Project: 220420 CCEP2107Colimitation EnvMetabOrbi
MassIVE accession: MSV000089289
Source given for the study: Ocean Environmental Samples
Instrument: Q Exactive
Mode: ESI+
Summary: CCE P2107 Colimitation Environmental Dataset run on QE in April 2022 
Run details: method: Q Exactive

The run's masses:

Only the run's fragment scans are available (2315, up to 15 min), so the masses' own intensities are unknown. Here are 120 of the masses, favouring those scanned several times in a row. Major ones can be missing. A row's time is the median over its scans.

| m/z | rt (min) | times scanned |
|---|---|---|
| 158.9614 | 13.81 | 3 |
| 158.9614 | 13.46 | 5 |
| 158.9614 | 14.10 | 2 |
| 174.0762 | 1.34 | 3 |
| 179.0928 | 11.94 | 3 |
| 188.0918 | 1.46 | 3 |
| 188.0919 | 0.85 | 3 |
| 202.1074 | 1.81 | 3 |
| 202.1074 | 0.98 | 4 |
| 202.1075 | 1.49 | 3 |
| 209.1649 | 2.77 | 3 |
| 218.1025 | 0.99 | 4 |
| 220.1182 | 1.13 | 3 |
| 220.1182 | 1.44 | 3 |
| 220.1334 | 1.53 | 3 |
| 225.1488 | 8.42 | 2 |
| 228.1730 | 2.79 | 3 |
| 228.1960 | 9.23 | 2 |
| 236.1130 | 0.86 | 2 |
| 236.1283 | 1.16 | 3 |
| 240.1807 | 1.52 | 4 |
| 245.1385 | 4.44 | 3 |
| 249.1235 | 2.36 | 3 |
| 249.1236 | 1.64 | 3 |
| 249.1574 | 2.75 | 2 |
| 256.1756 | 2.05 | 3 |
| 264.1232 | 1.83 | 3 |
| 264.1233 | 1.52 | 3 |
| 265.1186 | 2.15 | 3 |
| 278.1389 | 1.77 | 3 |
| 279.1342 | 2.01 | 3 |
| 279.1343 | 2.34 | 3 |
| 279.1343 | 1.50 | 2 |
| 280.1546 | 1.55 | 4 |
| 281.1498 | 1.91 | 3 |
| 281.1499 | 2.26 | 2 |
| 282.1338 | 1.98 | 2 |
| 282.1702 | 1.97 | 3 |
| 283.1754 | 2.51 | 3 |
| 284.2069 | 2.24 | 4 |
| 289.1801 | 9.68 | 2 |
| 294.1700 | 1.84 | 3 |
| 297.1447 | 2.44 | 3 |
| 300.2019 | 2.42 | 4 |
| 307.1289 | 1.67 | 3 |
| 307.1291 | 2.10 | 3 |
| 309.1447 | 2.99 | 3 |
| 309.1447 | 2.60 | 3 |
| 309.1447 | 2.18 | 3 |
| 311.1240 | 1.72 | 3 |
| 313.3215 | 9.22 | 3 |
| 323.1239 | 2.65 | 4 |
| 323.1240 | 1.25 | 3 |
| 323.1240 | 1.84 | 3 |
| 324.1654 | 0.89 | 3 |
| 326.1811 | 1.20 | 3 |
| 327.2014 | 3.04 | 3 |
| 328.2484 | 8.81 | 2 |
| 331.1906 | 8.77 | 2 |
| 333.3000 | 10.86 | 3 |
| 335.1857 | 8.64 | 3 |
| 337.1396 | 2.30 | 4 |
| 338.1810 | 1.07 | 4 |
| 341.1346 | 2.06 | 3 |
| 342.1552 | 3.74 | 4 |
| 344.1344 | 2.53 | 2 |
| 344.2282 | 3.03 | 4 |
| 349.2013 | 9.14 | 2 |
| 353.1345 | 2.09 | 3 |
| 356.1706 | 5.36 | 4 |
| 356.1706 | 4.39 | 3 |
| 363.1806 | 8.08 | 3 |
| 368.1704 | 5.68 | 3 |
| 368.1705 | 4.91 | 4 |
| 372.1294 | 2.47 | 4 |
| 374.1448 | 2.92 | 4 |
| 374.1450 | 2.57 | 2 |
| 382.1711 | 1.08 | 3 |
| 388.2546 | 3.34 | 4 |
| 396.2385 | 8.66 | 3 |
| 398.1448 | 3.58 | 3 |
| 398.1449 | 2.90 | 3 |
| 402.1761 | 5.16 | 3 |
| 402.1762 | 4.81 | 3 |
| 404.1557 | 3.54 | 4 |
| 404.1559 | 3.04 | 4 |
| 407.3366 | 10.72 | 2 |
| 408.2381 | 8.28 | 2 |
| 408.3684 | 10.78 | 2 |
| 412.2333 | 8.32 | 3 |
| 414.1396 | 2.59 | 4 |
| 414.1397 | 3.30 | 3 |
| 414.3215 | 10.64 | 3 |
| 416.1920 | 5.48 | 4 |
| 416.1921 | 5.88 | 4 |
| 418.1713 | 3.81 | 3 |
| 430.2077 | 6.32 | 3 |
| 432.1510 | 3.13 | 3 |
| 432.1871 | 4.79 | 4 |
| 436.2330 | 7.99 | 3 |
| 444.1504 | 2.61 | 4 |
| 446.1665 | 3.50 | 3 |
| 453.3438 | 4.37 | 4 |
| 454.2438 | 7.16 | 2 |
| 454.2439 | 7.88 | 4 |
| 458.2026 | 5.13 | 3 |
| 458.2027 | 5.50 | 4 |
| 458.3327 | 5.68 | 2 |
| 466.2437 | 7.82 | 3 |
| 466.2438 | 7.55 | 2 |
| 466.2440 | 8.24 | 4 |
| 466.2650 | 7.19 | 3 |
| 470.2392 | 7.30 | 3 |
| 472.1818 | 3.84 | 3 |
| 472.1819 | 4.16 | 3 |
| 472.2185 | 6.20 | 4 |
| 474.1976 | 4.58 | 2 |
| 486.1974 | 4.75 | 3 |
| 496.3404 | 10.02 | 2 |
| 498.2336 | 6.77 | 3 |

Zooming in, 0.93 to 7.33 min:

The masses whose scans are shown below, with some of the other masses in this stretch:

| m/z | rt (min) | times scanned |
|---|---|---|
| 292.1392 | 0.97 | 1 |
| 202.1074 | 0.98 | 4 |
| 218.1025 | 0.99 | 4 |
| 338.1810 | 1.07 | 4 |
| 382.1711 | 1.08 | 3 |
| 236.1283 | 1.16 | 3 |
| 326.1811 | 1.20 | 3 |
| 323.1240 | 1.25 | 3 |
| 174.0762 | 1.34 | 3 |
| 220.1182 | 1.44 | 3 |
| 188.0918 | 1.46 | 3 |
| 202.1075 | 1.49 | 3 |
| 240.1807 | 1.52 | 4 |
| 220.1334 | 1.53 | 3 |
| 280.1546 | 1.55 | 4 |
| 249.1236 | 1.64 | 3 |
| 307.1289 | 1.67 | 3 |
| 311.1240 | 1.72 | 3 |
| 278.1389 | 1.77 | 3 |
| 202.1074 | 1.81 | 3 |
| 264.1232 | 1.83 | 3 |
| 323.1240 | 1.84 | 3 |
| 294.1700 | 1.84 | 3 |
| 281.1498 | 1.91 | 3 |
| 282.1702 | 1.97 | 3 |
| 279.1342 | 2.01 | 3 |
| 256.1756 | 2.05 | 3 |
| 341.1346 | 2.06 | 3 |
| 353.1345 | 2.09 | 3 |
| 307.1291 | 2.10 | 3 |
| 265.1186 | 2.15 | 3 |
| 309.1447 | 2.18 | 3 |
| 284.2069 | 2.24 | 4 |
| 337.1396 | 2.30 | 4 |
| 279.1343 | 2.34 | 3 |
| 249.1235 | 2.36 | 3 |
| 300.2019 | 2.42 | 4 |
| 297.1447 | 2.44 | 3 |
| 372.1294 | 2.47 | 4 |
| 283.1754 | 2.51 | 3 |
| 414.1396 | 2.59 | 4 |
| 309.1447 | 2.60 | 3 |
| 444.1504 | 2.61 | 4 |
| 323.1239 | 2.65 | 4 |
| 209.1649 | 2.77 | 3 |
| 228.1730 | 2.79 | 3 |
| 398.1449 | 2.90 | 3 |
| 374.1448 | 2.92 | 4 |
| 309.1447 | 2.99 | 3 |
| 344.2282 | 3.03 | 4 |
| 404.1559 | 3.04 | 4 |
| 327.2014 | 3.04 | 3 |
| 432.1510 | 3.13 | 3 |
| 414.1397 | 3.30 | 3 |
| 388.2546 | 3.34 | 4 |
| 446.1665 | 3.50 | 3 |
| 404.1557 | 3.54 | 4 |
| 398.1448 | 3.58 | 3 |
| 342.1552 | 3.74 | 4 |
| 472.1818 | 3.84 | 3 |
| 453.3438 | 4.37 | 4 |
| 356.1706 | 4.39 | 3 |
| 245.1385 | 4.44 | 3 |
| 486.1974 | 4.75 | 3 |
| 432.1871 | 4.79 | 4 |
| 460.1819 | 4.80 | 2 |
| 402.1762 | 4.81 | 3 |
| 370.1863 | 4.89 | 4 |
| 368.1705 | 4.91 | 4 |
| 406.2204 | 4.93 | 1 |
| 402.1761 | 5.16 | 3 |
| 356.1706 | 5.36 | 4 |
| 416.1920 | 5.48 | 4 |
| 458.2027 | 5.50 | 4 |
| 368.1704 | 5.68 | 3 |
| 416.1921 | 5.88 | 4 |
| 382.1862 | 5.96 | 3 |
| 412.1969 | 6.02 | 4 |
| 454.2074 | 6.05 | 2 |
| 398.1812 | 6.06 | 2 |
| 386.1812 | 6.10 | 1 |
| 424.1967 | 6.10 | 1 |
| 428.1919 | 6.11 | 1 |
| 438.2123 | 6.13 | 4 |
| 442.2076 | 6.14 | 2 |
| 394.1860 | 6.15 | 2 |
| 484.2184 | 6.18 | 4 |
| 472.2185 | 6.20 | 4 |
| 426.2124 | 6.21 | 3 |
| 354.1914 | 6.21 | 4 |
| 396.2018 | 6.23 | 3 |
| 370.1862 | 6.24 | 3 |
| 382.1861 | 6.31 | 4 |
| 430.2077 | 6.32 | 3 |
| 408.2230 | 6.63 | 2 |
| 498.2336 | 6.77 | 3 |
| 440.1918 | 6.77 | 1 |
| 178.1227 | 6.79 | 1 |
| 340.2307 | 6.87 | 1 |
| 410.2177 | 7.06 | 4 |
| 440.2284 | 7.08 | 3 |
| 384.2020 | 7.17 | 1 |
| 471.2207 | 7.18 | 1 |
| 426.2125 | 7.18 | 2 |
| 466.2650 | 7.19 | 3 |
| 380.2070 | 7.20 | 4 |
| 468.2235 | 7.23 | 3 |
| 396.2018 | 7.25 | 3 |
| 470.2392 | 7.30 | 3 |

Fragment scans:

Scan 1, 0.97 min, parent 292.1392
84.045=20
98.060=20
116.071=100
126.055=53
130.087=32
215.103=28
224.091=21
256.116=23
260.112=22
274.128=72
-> Composition C12H22NO7+; not identified further.
Peak formulas, by exact mass:
  274.128 = C12H20NO6+
  224.091 = C11H14NO4+
  130.087 = C6H12NO2+
  126.055 = C6H8NO2+
  116.071 = C5H10NO2+
  98.060 = C5H8NO+
  84.045 = C4H6NO+

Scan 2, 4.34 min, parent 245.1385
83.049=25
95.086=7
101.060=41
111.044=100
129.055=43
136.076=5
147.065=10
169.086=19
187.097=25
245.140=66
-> Composition C12H21O5+; not identified further.
Peak formulas, by exact mass:
  245.140 = precursor
  187.097 = C9H15O4+
  169.086 = C9H13O3+
  147.065 = C6H11O4+
  129.055 = C6H9O3+
  111.044 = C6H7O2+
  101.060 = C5H9O2+
  95.086 = C7H11+
  83.049 = C5H7O+

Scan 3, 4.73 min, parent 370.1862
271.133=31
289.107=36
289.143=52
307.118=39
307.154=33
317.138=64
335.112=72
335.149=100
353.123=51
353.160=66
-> Ion C18H28NO7+, likely [M+NH4]+ of C18H24O7; structure open.
Peak formulas, by exact mass:
  353.160 = C18H25O7+
  335.149 = C18H23O6+
  317.138 = C18H21O5+
  307.154 = C17H23O5+
  307.118 = C16H19O6+
  289.143 = C17H21O4+
  289.107 = C16H17O5+
  271.133 = C17H19O3+

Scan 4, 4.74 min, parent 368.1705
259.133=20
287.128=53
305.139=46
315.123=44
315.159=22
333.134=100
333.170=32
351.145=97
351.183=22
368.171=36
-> Composition C18H26NO7+; not identified further.
Peak formulas, by exact mass:
  368.171 = precursor
  351.145 = C18H23O7+
  333.134 = C18H21O6+
  315.123 = C18H19O5+
  305.139 = C17H21O5+
  287.128 = C17H19O4+
  259.133 = C16H19O3+

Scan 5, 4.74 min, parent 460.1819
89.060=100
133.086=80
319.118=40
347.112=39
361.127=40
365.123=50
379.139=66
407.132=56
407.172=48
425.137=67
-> Ion C20H30NO11+, likely [M+NH4]+ of C20H26O11; structure open.
Peak formulas, by exact mass:
  379.139 = C19H23O8+
  365.123 = C18H21O8+
  361.127 = C19H21O7+
  347.112 = C18H19O7+
  319.118 = C17H19O6+
  133.086 = C6H13O3+
  89.060 = C4H9O2+

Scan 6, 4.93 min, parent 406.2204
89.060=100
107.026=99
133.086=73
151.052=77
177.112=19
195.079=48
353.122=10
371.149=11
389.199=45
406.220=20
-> Ion C16H37ClNO8+, likely [M+NH4]+ of C16H33ClO8; structure open. Likely class: Organooxygen compounds.
Peak formulas, by exact mass:
  406.220 = precursor
  195.079 = C8H16ClO3+
  177.112 = C8H17O4+
  151.052 = C6H12ClO2+
  133.086 = C6H13O3+
  107.026 = C4H8ClO+
  89.060 = C4H9O2+
Candidates for C16H33ClO8 [M+NH4]+, with the chance of each:
  OCCOCCOCCOCCOCCOCCOCCOCCCl, p=0.47
  not listed, p=0.53

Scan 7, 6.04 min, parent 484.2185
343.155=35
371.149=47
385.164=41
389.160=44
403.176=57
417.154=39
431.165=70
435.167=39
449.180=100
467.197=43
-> Ion C23H34NO10+, likely [M+NH4]+ of C23H30O10; structure open.
Peak formulas, by exact mass:
  449.180 = C23H29O9+
  417.154 = C22H25O8+
  403.176 = C22H27O7+
  389.160 = C21H25O7+
  385.164 = C22H25O6+
  371.149 = C21H23O6+
  343.155 = C20H23O5+

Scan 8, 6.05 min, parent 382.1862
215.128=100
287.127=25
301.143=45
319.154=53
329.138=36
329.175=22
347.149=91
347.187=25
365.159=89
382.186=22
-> Ion C19H28NO7+, likely [M+NH4]+ of C19H24O7; structure open.
Peak formulas, by exact mass:
  382.186 = precursor
  365.159 = C19H25O7+
  347.149 = C19H23O6+
  329.138 = C19H21O5+
  319.154 = C18H23O5+
  301.143 = C18H21O4+
  287.127 = C17H19O4+
  215.128 = C11H19O4+

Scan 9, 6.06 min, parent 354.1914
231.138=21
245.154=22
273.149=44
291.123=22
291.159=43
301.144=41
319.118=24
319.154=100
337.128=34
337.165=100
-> Ion C18H28NO6+, likely [M+NH4]+ of C18H24O6; structure open.
Peak formulas, by exact mass:
  337.165 = C18H25O6+
  319.154 = C18H23O5+
  301.144 = C18H21O4+
  291.159 = C17H23O4+
  291.123 = C16H19O5+
  273.149 = C17H21O3+
  245.154 = C16H21O2+
  231.138 = C15H19O2+

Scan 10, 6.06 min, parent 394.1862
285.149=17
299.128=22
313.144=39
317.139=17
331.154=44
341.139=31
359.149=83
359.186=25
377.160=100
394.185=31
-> Composition C20H28NO7+; not identified further.
Peak formulas, by exact mass:
  394.185 = precursor
  377.160 = C20H25O7+
  359.149 = C20H23O6+
  341.139 = C20H21O5+
  331.154 = C19H23O5+
  317.139 = C18H21O5+
  313.144 = C19H21O4+
  299.128 = C18H19O4+
  285.149 = C18H21O3+

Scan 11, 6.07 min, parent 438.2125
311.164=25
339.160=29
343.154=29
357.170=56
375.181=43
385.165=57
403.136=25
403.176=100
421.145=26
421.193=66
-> Ion C22H32NO8+, likely [M+NH4]+ of C22H28O8; structure open.
Peak formulas, by exact mass:
  403.176 = C22H27O7+
  385.165 = C22H25O6+
  375.181 = C21H27O6+
  357.170 = C21H25O5+
  343.154 = C20H23O5+
  339.160 = C21H23O4+
  311.164 = C20H23O3+

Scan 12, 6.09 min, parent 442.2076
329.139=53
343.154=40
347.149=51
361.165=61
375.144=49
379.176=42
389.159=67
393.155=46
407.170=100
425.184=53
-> Ion C21H32NO9+, likely [M+NH4]+ of C21H28O9; structure open.
Peak formulas, by exact mass:
  407.170 = C21H27O8+
  393.155 = C20H25O8+
  389.159 = C21H25O7+
  379.176 = C20H27O7+
  375.144 = C20H23O7+
  361.165 = C20H25O6+
  347.149 = C19H23O6+
  343.154 = C20H23O5+
  329.139 = C19H21O5+

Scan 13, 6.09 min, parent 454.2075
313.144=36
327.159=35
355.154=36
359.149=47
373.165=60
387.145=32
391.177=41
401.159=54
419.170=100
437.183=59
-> Ion C22H32NO9+, likely [M+NH4]+ of C22H28O9; structure open.
Peak formulas, by exact mass:
  419.170 = C22H27O8+
  401.159 = C22H25O7+
  391.177 = C21H27O7+
  387.145 = C21H23O7+
  373.165 = C21H25O6+
  359.149 = C20H23O6+
  355.154 = C21H23O5+
  327.159 = C20H23O4+
  313.144 = C19H21O4+

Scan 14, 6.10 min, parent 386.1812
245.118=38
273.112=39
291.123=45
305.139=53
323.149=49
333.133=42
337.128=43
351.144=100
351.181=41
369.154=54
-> Ion C18H28NO8+, likely [M+NH4]+ of C18H24O8; structure open.
Peak formulas, by exact mass:
  369.154 = C18H25O8+
  351.144 = C18H23O7+
  337.128 = C17H21O7+
  333.133 = C18H21O6+
  323.149 = C17H23O6+
  305.139 = C17H21O5+
  291.123 = C16H19O5+
  273.112 = C16H17O4+
  245.118 = C15H17O3+

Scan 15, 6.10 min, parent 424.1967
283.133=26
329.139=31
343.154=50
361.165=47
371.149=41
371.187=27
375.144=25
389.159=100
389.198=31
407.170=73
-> Ion C21H30NO8+, likely [M+NH4]+ of C21H26O8; structure open.
Peak formulas, by exact mass:
  407.170 = C21H27O8+
  389.159 = C21H25O7+
  375.144 = C20H23O7+
  371.149 = C21H23O6+
  361.165 = C20H25O6+
  343.154 = C20H23O5+
  329.139 = C19H21O5+
  283.133 = C18H19O3+

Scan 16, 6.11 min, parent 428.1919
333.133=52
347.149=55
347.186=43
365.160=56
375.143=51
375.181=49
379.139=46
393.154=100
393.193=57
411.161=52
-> Ion C20H30NO9+, likely [M+NH4]+ of C20H26O9; structure open.
Peak formulas, by exact mass:
  393.154 = C20H25O8+
  379.139 = C19H23O8+
  375.143 = C20H23O7+
  365.160 = C19H25O7+
  347.149 = C19H23O6+
  333.133 = C18H21O6+

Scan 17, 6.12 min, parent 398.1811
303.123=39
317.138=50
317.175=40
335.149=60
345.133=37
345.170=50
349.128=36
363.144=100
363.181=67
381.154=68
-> Ion C19H28NO8+, likely [M+NH4]+ of C19H24O8; structure open.
Peak formulas, by exact mass:
  381.154 = C19H25O8+
  363.144 = C19H23O7+
  349.128 = C18H21O7+
  345.133 = C19H21O6+
  335.149 = C18H23O6+
  317.138 = C18H21O5+
  303.123 = C17H19O5+

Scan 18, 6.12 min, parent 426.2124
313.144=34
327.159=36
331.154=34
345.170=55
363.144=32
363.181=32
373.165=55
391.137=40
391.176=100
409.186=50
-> Ion C21H32NO8+, likely [M+NH4]+ of C21H28O8; structure open.
Peak formulas, by exact mass:
  409.186 = C21H29O8+
  391.176 = C21H27O7+
  373.165 = C21H25O6+
  363.181 = C20H27O6+
  363.144 = C19H23O7+
  345.170 = C20H25O5+
  331.154 = C19H23O5+
  327.159 = C20H23O4+
  313.144 = C19H21O4+

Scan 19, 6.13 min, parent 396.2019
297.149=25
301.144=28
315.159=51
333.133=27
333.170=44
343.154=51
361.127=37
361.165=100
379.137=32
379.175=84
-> Ion C20H30NO7+, likely [M+NH4]+ of C20H26O7; structure open.
Peak formulas, by exact mass:
  379.175 = C20H27O7+
  361.165 = C20H25O6+
  343.154 = C20H23O5+
  333.170 = C19H25O5+
  333.133 = C18H21O6+
  315.159 = C19H23O4+
  301.144 = C18H21O4+
  297.149 = C19H21O3+

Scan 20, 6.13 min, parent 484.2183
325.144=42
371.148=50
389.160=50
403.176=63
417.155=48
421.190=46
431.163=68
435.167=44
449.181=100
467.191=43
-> Composition C23H34NO10+; not identified further.
Peak formulas, by exact mass:
  467.191 = C23H31O10+
  449.181 = C23H29O9+
  435.167 = C22H27O9+
  417.155 = C22H25O8+
  403.176 = C22H27O7+
  389.160 = C21H25O7+
  371.148 = C21H23O6+
  325.144 = C20H21O4+

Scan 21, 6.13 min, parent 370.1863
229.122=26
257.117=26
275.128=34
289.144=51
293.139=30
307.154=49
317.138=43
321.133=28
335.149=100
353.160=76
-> Ion C18H28NO7+, likely [M+NH4]+ of C18H24O7; structure open.
Peak formulas, by exact mass:
  353.160 = C18H25O7+
  335.149 = C18H23O6+
  321.133 = C17H21O6+
  317.138 = C18H21O5+
  307.154 = C17H23O5+
  293.139 = C16H21O5+
  289.144 = C17H21O4+
  275.128 = C16H19O4+
  257.117 = C16H17O3+
  229.122 = C15H17O2+

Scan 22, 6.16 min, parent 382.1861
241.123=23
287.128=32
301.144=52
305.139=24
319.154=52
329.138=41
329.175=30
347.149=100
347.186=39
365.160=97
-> Ion C19H28NO7+, likely [M+NH4]+ of C19H24O7; structure open.
Peak formulas, by exact mass:
  365.160 = C19H25O7+
  347.149 = C19H23O6+
  329.138 = C19H21O5+
  319.154 = C18H23O5+
  305.139 = C17H21O5+
  301.144 = C18H21O4+
  287.128 = C17H19O4+
  241.123 = C16H17O2+

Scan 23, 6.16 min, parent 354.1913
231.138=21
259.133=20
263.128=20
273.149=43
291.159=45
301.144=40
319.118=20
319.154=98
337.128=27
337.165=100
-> Ion C18H28NO6+, likely [M+NH4]+ of C18H24O6; structure open.
Peak formulas, by exact mass:
  337.165 = C18H25O6+
  319.154 = C18H23O5+
  301.144 = C18H21O4+
  291.159 = C17H23O4+
  273.149 = C17H21O3+
  263.128 = C15H19O4+
  259.133 = C16H19O3+
  231.138 = C15H19O2+

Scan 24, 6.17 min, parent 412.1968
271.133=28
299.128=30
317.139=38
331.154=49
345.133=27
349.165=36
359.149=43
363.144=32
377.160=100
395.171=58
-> Ion C20H30NO8+, likely [M+NH4]+ of C20H26O8; structure open.
Peak formulas, by exact mass:
  395.171 = C20H27O8+
  377.160 = C20H25O7+
  363.144 = C19H23O7+
  359.149 = C20H23O6+
  349.165 = C19H25O6+
  345.133 = C19H21O6+
  331.154 = C19H23O5+
  317.139 = C18H21O5+
  299.128 = C18H19O4+
  271.133 = C17H19O3+

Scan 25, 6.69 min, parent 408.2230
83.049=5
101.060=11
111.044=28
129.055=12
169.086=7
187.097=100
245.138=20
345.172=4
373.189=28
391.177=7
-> Ion C18H34NO9+, likely [M+NH4]+ of C18H30O9; structure open.
Peak formulas, by exact mass:
  245.138 = C12H21O5+
  187.097 = C9H15O4+
  169.086 = C9H13O3+
  129.055 = C6H9O3+
  111.044 = C6H7O2+
  101.060 = C5H9O2+
  83.049 = C5H7O+
Candidates for C18H30O9 [M+NH4]+, with the chance of each:
  CC(COC(=O)CCCCC(=O)O)OCC(C)OC(=O)CCCCC(=O)O, p=0.19
  CC(COCC(C)OC(=O)CCCCC(=O)O)OC(=O)CCCCC(=O)O (in silico), p=0.08
  not listed, p=0.73

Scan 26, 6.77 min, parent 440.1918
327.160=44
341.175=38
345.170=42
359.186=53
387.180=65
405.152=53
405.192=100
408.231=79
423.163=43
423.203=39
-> Ion C21H30NO9+, likely [M+NH4]+ of C21H26O9; structure open.

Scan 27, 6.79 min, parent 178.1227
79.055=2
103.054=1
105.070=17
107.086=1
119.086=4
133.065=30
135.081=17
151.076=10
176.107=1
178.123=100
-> Composition C11H16NO+; not identified further.
Peak formulas, by exact mass:
  178.123 = precursor
  135.081 = C9H11O+
  133.065 = C9H9O+
  119.086 = C9H11+
  105.070 = C8H9+
  79.055 = C6H7+

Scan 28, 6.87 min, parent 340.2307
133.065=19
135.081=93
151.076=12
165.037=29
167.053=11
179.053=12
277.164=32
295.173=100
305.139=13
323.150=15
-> Composition C19H34NO2S+; not identified further.
Peak formulas, by exact mass:
  295.173 = C17H27O2S+
  179.053 = C10H11OS+
  167.053 = C9H11OS+
  165.037 = C9H9OS+
  151.076 = C9H11O2+
  135.081 = C9H11O+
  133.065 = C9H9O+

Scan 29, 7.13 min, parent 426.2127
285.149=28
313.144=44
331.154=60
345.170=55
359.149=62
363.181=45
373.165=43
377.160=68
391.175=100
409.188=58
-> Ion C21H32NO8+, likely [M+NH4]+ of C21H28O8; structure open.
Peak formulas, by exact mass:
  391.175 = C21H27O7+
  377.160 = C20H25O7+
  373.165 = C21H25O6+
  363.181 = C20H27O6+
  359.149 = C20H23O6+
  345.170 = C20H25O5+
  331.154 = C19H23O5+
  313.144 = C19H21O4+
  285.149 = C18H21O3+

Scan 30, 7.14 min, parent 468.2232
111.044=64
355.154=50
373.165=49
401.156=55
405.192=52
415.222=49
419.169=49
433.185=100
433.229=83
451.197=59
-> Composition C23H34NO9+; not identified further.
Peak formulas, by exact mass:
  451.197 = C23H31O9+
  433.185 = C23H29O8+
  419.169 = C22H27O8+
  415.222 = C20H33NO8+•
  405.192 = C22H29O7+
  373.165 = C21H25O6+
  355.154 = C21H23O5+
  111.044 = C6H7O2+

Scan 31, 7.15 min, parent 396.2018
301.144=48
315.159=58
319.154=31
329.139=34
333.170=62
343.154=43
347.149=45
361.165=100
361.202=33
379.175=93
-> Ion C20H30NO7+, likely [M+NH4]+ of C20H26O7; structure open.
Peak formulas, by exact mass:
  379.175 = C20H27O7+
  361.165 = C20H25O6+
  347.149 = C19H23O6+
  343.154 = C20H23O5+
  333.170 = C19H25O5+
  329.139 = C19H21O5+
  319.154 = C18H23O5+
  315.159 = C19H23O4+
  301.144 = C18H21O4+

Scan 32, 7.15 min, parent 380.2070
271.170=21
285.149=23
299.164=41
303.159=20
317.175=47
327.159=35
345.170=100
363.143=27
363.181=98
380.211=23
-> Ion C20H30NO6+, likely [M+NH4]+ of C20H26O6; structure open.
Peak formulas, by exact mass:
  380.211 = precursor
  363.181 = C20H27O6+
  345.170 = C20H25O5+
  327.159 = C20H23O4+
  317.175 = C19H25O4+
  303.159 = C18H23O4+
  299.164 = C19H23O3+
  285.149 = C18H21O3+
  271.170 = C18H23O2+

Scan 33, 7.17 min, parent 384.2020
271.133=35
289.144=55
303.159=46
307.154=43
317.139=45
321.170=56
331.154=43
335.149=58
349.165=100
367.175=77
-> Ion C19H30NO7+, likely [M+NH4]+ of C19H26O7; structure open.
Peak formulas, by exact mass:
  367.175 = C19H27O7+
  349.165 = C19H25O6+
  335.149 = C18H23O6+
  331.154 = C19H23O5+
  321.170 = C18H25O5+
  317.139 = C18H21O5+
  307.154 = C17H23O5+
  303.159 = C18H23O4+
  289.144 = C17H21O4+
  271.133 = C17H19O3+

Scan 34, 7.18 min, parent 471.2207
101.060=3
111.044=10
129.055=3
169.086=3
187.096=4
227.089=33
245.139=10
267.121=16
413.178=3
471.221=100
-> Ion C21H36NaO10+, likely [M+Na]+ of C21H36O10; structure open.
Peak formulas, by exact mass:
  471.221 = precursor
  413.178 = C18H30NaO9+
  267.121 = C12H20NaO5+
  245.139 = C12H21O5+
  227.089 = C9H16NaO5+
  187.096 = C9H15O4+
  169.086 = C9H13O3+
  129.055 = C6H9O3+
  111.044 = C6H7O2+
  101.060 = C5H9O2+

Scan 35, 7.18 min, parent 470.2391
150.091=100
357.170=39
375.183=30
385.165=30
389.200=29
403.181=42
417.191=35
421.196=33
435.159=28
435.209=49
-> Composition C23H36NO9+; not identified further.
Peak formulas, by exact mass:
  417.191 = C23H29O7+
  385.165 = C22H25O6+
  357.170 = C21H25O5+
  150.091 = C9H12NO+

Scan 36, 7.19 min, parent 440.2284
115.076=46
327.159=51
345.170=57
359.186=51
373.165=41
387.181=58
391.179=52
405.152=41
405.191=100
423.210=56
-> Ion C22H34NO8+, likely [M+NH4]+ of C22H30O8; structure open.
Peak formulas, by exact mass:
  405.191 = C22H29O7+
  387.181 = C22H27O6+
  373.165 = C21H25O6+
  359.186 = C21H27O5+
  345.170 = C20H25O5+
  327.159 = C20H23O4+
  115.076 = C6H11O2+

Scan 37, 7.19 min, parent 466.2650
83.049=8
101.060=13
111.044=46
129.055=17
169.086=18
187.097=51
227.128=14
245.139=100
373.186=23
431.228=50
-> Appears at about the same time as scan 34, and together they fit one molecule, C21H36O10, as [M+Na]+ there and [M+NH4]+ here. That would make the ion C21H40NO10+.
Peak formulas, by exact mass:
  431.228 = C21H35O9+
  373.186 = C18H29O8+
  245.139 = C12H21O5+
  227.128 = C12H19O4+
  187.097 = C9H15O4+
  169.086 = C9H13O3+
  129.055 = C6H9O3+
  111.044 = C6H7O2+
  101.060 = C5H9O2+
  83.049 = C5H7O+

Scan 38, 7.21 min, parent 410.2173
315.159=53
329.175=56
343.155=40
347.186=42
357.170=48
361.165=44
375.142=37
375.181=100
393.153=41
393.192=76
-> Ion C21H32NO7+, likely [M+NH4]+ of C21H28O7; structure open.
Peak formulas, by exact mass:
  393.192 = C21H29O7+
  375.181 = C21H27O6+
  361.165 = C20H25O6+
  357.170 = C21H25O5+
  347.186 = C20H27O5+
  343.155 = C20H23O5+
  329.175 = C20H25O4+
  315.159 = C19H23O4+

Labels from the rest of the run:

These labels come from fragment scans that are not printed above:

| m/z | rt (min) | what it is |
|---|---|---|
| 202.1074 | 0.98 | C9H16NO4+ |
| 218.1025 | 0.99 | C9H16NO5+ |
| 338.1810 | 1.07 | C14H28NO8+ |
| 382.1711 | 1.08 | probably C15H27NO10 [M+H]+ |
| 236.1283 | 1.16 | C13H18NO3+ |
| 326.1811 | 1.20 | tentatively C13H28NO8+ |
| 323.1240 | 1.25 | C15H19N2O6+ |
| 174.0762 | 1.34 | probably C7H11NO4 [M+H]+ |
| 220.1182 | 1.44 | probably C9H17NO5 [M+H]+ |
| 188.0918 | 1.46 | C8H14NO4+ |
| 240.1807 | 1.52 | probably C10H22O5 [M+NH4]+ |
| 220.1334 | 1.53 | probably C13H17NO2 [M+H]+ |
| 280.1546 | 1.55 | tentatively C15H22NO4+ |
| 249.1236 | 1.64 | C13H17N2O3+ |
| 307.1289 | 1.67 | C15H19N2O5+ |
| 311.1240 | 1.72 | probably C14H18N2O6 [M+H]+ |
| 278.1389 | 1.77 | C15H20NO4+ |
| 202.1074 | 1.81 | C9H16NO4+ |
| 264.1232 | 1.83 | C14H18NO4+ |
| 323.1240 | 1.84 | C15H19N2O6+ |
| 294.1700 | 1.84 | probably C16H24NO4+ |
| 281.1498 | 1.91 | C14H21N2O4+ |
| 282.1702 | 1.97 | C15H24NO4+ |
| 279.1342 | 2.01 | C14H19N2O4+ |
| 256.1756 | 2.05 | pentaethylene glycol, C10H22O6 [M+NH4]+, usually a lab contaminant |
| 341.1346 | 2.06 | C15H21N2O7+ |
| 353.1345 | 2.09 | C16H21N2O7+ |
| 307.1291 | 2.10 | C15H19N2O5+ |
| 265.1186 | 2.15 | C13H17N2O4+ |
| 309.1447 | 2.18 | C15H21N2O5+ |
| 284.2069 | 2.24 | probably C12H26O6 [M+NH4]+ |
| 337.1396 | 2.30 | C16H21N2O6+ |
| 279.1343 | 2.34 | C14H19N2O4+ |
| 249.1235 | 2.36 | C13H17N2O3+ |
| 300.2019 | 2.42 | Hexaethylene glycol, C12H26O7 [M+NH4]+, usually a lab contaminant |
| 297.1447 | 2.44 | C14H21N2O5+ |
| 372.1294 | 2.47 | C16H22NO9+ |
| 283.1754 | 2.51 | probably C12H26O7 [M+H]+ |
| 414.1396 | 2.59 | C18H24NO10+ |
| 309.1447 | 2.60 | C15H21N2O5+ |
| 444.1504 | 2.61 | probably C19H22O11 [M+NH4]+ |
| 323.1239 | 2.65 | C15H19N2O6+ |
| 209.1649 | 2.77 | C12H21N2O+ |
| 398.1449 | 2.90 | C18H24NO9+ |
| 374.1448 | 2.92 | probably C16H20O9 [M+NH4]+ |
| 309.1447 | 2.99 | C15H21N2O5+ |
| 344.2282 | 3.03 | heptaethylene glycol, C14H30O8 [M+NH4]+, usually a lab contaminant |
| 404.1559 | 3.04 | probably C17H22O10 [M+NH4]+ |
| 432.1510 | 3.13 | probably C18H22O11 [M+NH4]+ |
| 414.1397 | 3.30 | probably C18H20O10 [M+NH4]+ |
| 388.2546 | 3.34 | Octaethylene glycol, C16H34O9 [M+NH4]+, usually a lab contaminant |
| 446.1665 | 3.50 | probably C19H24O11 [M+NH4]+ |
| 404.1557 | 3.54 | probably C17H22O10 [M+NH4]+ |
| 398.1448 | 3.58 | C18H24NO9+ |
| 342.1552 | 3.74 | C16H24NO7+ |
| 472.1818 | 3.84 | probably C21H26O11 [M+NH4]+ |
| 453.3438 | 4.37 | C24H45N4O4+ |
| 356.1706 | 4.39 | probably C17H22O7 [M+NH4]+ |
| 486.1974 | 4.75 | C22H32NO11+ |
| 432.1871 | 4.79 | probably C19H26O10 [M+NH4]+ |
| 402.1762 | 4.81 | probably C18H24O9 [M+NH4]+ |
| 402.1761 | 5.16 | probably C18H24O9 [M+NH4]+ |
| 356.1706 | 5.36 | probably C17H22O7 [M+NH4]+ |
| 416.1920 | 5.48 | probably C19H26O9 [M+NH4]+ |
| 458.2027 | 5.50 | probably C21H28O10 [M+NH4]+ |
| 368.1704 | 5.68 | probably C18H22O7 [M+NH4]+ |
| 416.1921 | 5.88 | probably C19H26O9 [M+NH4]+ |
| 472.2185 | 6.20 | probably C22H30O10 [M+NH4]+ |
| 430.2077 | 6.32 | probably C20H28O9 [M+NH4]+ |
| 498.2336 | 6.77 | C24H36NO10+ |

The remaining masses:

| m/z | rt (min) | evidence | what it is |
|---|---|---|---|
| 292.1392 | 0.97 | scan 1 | C12H22NO7+ |
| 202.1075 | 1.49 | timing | probably [M+H-H2O]+ of the molecule that gives 220.1182 (C9H17NO5) |
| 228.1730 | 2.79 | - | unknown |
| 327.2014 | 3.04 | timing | probably [M+H]+ of the molecule that gives 344.2282 (heptaethylene glycol), usually a lab contaminant |
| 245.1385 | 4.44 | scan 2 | C12H21O5+ |
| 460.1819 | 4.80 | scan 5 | probably C20H26O11 [M+NH4]+ |
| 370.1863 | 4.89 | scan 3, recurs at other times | probably C18H24O7 [M+NH4]+ (perhaps background, or a peak's tail) |
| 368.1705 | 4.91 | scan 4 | C18H26NO7+ |
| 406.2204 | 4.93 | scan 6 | probably C16H33ClO8 [M+NH4]+ |
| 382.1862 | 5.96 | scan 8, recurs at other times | probably C19H24O7 [M+NH4]+ (perhaps background, or a peak's tail) |
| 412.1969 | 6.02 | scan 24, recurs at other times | probably C20H26O8 [M+NH4]+ (perhaps background, or a peak's tail) |
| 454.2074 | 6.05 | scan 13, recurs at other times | probably C22H28O9 [M+NH4]+ (perhaps background, or a peak's tail) |
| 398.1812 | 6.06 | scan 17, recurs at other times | probably C19H24O8 [M+NH4]+ (perhaps background, or a peak's tail) |
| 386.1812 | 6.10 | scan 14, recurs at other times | probably C18H24O8 [M+NH4]+ (perhaps background, or a peak's tail) |
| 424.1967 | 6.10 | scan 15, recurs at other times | probably C21H26O8 [M+NH4]+ (perhaps background, or a peak's tail) |
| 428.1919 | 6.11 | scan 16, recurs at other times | probably C20H26O9 [M+NH4]+ (perhaps background, or a peak's tail) |
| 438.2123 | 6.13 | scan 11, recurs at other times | probably C22H28O8 [M+NH4]+ (perhaps background, or a peak's tail) |
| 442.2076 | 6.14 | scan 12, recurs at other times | probably C21H28O9 [M+NH4]+ (perhaps background, or a peak's tail) |
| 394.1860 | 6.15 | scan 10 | C20H28NO7+ |
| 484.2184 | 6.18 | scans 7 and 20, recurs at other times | probably C23H30O10 [M+NH4]+ (perhaps background, or a peak's tail) |
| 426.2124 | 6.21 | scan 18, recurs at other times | probably C21H28O8 [M+NH4]+ (perhaps background, or a peak's tail) |
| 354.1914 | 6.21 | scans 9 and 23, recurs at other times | probably C18H24O6 [M+NH4]+ (perhaps background, or a peak's tail) |
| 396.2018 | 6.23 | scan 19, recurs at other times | probably C20H26O7 [M+NH4]+ (perhaps background, or a peak's tail) |
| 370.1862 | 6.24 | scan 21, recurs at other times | probably C18H24O7 [M+NH4]+ (perhaps background, or a peak's tail) |
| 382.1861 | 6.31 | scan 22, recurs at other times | probably C19H24O7 [M+NH4]+ (perhaps background, or a peak's tail) |
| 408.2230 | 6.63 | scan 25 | probably C18H30O9 [M+NH4]+ |
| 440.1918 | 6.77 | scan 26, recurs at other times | probably C21H26O9 [M+NH4]+ (perhaps background, or a peak's tail) |
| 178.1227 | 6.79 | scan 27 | C11H16NO+ |
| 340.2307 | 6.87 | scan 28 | C19H34NO2S+ |
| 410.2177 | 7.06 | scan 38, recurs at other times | probably C21H28O7 [M+NH4]+ (perhaps background, or a peak's tail) |
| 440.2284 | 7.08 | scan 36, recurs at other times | probably C22H30O8 [M+NH4]+ (perhaps background, or a peak's tail) |
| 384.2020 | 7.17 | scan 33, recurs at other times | probably C19H26O7 [M+NH4]+ (perhaps background, or a peak's tail) |
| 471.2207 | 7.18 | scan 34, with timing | probably [M+Na]+ of the molecule that gives 466.2650 (C21H36O10) |
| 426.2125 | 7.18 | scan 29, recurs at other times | probably C21H28O8 [M+NH4]+ (perhaps background, or a peak's tail) |
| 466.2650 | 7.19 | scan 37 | probably C21H36O10 [M+NH4]+ |
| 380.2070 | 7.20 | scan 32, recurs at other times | probably C20H26O6 [M+NH4]+ (perhaps background, or a peak's tail) |
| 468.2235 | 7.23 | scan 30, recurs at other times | C23H34NO9+ (perhaps background, or a peak's tail) |
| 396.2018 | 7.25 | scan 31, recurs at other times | probably C20H26O7 [M+NH4]+ (perhaps background, or a peak's tail) |
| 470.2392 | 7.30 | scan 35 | C23H36NO9+ |

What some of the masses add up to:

- At 1.44 min, 2 masses probably come from one molecule, C9H17NO5: 220.1182 [M+H]+ and 202.1075 [M+H-H2O]+.
- At 3.03 min, 2 masses probably come from one molecule, heptaethylene glycol (C14H30O8), usually a lab contaminant: 344.2282 [M+NH4]+ and 327.2014 [M+H]+.
- At 7.19 min, 2 masses probably come from one molecule, C21H36O10: 466.2650 [M+NH4]+ and 471.2207 [M+Na]+.